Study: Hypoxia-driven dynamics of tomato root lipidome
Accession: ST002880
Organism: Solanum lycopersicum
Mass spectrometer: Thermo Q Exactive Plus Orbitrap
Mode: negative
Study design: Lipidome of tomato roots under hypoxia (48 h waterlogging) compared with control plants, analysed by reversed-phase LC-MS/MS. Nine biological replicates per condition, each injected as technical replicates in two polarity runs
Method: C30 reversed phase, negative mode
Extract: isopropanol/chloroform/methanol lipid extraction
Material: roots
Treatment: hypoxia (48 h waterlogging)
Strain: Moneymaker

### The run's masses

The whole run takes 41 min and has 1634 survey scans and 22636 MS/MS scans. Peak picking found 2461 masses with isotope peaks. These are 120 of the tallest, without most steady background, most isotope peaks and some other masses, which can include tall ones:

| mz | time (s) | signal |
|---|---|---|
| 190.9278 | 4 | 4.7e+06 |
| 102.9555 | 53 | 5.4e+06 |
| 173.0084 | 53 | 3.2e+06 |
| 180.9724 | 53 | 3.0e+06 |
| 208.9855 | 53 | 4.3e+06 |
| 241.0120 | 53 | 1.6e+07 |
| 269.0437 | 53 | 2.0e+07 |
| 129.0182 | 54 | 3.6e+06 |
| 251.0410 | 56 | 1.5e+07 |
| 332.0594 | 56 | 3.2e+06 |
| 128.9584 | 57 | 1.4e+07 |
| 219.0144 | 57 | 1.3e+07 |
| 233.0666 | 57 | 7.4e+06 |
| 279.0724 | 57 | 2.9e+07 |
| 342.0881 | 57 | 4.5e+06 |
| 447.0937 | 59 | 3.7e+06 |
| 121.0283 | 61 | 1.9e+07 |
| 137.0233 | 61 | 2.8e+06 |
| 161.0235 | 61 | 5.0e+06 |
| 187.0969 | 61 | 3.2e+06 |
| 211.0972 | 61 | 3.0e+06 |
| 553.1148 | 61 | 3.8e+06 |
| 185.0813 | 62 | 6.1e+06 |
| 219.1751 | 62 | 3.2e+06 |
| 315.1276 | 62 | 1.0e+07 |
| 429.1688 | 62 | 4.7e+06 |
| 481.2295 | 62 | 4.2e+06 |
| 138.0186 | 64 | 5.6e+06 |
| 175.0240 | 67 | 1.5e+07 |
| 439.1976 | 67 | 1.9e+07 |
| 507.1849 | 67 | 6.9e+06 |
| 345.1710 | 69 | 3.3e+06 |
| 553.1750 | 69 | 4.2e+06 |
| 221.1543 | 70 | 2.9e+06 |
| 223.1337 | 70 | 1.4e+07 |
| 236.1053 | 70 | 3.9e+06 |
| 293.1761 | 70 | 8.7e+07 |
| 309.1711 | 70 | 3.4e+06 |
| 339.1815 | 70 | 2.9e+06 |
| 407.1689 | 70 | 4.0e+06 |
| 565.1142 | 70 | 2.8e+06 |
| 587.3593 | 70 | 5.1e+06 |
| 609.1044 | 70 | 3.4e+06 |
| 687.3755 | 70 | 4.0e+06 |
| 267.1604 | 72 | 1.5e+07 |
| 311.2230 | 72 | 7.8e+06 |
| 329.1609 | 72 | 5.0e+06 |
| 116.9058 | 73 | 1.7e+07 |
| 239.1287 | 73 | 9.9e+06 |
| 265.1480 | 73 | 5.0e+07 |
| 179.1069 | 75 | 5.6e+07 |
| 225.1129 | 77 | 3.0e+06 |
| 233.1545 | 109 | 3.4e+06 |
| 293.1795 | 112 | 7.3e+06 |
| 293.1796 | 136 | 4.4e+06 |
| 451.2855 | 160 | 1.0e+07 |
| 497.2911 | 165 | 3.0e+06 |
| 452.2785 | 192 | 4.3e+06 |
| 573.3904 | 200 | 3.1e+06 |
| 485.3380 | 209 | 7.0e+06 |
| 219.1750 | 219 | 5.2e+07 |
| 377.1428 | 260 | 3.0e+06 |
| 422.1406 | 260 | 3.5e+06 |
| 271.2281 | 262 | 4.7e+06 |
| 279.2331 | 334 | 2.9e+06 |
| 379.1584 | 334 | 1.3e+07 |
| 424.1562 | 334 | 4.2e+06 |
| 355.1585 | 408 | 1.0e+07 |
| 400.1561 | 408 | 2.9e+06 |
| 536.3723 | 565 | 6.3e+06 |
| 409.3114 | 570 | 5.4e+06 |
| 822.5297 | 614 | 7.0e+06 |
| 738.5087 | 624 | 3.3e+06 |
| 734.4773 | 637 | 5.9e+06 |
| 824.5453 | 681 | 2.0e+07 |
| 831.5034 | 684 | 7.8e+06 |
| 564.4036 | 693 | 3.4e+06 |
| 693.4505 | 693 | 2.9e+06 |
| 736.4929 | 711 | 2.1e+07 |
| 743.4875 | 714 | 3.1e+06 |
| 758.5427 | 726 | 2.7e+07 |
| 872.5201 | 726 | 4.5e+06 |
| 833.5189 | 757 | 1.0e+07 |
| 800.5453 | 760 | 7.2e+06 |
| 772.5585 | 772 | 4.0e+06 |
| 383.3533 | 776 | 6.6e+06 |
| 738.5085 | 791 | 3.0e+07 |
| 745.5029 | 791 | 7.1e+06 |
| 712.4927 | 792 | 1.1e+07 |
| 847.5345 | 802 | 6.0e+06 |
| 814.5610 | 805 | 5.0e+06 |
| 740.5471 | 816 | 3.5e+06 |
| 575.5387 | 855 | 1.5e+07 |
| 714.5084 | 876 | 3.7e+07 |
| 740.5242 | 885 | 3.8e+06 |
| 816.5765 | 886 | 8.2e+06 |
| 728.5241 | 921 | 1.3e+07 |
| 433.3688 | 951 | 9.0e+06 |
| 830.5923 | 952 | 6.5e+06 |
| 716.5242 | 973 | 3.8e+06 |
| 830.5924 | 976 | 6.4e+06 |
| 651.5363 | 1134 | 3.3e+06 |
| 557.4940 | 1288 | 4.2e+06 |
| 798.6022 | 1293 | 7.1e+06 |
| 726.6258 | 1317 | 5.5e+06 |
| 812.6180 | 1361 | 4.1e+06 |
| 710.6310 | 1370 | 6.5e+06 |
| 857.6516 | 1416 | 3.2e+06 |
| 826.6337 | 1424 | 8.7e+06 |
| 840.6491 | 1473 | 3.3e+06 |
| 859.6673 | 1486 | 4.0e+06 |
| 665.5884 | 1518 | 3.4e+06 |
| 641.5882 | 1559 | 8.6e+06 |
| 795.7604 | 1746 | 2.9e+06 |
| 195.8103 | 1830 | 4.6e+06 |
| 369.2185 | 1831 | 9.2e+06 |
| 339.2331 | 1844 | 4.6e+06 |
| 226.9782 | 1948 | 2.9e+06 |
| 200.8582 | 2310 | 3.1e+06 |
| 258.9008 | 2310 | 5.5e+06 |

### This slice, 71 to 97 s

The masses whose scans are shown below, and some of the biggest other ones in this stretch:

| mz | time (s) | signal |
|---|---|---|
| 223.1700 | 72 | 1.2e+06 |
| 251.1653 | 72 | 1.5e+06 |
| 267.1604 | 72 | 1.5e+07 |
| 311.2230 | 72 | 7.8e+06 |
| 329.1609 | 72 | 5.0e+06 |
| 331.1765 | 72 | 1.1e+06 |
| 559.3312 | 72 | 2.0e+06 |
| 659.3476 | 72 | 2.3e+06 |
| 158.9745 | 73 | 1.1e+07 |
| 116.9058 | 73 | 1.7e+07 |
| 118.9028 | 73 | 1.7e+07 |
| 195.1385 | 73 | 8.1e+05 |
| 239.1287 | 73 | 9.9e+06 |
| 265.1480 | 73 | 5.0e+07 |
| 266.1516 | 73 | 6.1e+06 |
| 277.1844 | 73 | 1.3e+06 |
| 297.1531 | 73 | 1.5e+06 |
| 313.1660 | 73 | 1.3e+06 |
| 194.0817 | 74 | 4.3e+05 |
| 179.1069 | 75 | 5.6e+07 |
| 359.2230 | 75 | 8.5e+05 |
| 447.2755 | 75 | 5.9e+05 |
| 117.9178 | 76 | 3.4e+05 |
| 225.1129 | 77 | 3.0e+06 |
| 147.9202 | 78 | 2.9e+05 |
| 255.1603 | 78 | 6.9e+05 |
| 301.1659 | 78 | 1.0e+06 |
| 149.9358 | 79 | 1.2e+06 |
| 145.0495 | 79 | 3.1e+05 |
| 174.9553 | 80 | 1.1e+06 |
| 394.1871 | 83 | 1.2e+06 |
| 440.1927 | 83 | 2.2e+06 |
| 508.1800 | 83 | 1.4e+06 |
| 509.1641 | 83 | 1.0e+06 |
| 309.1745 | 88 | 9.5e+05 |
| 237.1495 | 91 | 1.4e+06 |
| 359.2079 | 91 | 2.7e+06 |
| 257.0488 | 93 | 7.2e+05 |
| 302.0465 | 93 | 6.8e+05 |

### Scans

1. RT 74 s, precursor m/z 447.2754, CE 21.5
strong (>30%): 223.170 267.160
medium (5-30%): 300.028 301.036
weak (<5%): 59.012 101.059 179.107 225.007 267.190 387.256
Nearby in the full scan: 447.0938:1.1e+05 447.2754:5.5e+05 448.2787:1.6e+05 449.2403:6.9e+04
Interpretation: Ion formula probably C26H39O6-. Confidence 0.66.
Fragment ions: 223.170: C14H23O2-; 267.160: C15H23O4-

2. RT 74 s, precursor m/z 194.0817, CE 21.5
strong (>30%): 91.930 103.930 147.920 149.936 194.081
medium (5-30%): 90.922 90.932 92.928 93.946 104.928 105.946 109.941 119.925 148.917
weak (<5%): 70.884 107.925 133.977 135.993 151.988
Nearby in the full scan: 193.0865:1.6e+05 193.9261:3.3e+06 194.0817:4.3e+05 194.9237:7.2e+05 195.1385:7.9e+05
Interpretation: Reads as inorganic or metal-containing ion. Confidence 0.80. The spectrum may be mixed.

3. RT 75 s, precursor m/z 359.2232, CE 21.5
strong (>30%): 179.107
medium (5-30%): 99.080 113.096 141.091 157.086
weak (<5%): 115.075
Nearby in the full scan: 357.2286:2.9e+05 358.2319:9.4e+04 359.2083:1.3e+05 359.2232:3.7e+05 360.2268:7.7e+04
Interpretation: The ion is C22H31O4-. Confidence 0.95.
Fragment ions: 179.107: C11H15O2-

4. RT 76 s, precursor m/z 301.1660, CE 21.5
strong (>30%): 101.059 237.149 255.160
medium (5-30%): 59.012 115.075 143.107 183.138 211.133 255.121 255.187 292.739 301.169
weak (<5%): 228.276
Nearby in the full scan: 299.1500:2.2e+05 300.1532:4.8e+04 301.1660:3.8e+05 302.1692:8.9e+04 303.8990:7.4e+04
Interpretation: The ion is C15H25O6-. Confidence 0.99.
Fragment ions: 183.138: C11H19O2-; 211.133: C12H19O3- (C3H6O3 lost); 237.149: C14H21O3- (CH2O2 + H2O lost); 255.160: C14H23O4- (CH2O2 lost)

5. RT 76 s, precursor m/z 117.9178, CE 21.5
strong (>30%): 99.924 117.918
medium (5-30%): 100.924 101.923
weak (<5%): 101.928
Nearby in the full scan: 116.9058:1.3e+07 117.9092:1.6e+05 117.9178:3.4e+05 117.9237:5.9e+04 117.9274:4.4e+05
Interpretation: Reads as inorganic or metal-containing ion. This scan alone may not settle the call. Confidence 0.78. The spectrum may be mixed.

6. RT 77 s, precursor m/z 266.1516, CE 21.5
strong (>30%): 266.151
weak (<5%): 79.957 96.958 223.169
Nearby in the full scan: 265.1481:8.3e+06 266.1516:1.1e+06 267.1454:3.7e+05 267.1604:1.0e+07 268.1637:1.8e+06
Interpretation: Ion formula probably C12H25O4S-. What was isolated is the M+1 isotope of that ion.

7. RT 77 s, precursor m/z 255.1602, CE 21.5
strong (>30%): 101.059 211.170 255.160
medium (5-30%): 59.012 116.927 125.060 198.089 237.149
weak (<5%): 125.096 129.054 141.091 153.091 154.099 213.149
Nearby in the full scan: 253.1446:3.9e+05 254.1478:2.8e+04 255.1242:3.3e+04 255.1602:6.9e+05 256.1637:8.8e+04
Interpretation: Elutes with scan 4, which has this ion among its fragments, so it may be a piece formed before the scan. Without that clue: Ion C14H23O4-, likely [M-H]- of C14H24O4; structure open. Confidence 0.77.
Fragment ions: 211.170: C13H23O2- (CO2 lost); 213.149: C12H21O3- (C2H2O lost); 237.149: C14H21O3- (H2O lost); 255.160: precursor

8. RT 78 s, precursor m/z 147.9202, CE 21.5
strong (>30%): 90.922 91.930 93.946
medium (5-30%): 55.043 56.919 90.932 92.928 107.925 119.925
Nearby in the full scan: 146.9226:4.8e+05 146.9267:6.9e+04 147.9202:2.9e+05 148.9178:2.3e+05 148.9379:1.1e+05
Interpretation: Reads as inorganic or metal-containing ion. Confidence 0.80.

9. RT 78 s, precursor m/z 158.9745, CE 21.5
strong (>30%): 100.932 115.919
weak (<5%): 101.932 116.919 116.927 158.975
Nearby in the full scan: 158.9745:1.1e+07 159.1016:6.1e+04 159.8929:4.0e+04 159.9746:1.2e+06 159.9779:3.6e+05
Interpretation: Reads as inorganic or metal-containing ion. Confidence 0.80.

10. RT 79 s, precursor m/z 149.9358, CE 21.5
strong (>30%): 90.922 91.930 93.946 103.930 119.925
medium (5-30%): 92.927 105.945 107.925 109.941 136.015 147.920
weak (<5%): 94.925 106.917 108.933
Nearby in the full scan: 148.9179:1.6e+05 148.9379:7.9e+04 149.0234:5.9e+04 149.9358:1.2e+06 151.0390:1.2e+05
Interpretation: Reads as inorganic or metal-containing ion. Confidence 0.80.

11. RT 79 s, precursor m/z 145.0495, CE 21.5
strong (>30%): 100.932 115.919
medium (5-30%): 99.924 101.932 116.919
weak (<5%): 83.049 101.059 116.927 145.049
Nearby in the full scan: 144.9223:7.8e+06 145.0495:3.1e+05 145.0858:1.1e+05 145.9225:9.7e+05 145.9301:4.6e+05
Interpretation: Reads as inorganic or metal-containing ion. Confidence 0.80. The spectrum may be mixed.

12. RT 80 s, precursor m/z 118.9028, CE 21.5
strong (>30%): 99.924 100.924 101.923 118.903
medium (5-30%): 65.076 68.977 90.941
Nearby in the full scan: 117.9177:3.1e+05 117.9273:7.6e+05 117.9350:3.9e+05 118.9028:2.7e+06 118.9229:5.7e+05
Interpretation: Reads as inorganic or metal-containing ion. This scan alone may not settle the call. Confidence 0.78.

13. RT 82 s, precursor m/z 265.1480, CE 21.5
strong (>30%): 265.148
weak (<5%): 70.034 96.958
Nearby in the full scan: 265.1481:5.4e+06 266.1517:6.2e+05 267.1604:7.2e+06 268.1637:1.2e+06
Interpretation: The ion is C12H25O4S-. This scan alone may not settle the call.

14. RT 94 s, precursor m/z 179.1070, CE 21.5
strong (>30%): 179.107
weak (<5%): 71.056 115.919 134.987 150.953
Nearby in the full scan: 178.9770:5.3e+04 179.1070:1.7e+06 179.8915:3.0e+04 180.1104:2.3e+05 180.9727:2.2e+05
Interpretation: Reads as inorganic or metal-containing ion. This scan alone may not settle the call. Confidence 0.78.

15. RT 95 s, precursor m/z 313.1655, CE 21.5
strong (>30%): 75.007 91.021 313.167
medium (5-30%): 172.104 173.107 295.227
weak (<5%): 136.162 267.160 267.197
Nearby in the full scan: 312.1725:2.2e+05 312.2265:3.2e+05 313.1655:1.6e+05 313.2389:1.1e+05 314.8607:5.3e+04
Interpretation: Ion formula probably C16H25O6-. The spectrum may be mixed.

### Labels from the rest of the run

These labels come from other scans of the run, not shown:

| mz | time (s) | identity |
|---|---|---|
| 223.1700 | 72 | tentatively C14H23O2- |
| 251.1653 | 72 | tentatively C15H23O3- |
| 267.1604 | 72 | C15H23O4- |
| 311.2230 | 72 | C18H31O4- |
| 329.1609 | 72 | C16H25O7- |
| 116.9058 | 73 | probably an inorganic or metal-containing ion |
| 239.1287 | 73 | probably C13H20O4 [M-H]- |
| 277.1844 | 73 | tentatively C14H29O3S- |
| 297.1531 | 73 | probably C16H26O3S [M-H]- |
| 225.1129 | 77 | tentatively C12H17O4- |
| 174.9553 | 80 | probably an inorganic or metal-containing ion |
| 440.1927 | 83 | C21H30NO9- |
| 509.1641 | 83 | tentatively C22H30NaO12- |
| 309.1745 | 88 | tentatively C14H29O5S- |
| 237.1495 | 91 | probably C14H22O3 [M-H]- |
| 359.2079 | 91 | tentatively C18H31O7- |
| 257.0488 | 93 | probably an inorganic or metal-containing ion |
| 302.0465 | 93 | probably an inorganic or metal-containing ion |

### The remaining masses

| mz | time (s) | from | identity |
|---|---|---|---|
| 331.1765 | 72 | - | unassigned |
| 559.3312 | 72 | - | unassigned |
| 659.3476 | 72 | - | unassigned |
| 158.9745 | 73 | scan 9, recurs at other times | probably an inorganic or metal-containing ion (perhaps background, or a peak's tail) |
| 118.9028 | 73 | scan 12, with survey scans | probably an isotope peak of 116.9058 |
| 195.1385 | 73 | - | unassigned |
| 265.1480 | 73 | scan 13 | probably C12H25O4S- |
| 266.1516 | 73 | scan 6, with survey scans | probably an isotope peak of 265.1480 |
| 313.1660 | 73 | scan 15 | tentatively C16H25O6- (the spectrum may be mixed) |
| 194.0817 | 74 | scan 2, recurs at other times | probably an inorganic or metal-containing ion (perhaps background, or a peak's tail) |
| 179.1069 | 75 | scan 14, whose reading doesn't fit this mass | unassigned |
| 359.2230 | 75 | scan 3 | C22H31O4- |
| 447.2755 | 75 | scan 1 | tentatively C26H39O6- |
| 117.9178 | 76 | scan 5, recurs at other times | probably an inorganic or metal-containing ion (perhaps background, or a peak's tail) |
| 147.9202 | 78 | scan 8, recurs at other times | probably an inorganic or metal-containing ion (perhaps background, or a peak's tail) |
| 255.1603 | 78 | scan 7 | probably C14H24O4 [M-H]- |
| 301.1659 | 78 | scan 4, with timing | probably [M+HCOO]- of the molecule that gives 255.1603 (C14H24O4) |
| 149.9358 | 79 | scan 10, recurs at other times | probably an inorganic or metal-containing ion (perhaps background, or a peak's tail) |
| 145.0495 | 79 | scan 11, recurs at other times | probably an inorganic or metal-containing ion (perhaps background, or a peak's tail) |
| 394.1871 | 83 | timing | probably [M-H]- of the molecule that gives 440.1927 (C20H29NO7) |
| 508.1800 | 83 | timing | probably [M+HCOO+HCOONa]- of the molecule that gives 440.1927 (C20H29NO7) |

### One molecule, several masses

- At 78 s, 2 masses probably come from one molecule, C14H24O4: 255.1603 [M-H]- and 301.1659 [M+HCOO]-.
- At 83 s, 3 masses probably come from one molecule, C20H29NO7: 440.1927 [M+HCOO]-, 394.1871 [M-H]- and 508.1800 [M+HCOO+HCOONa]-.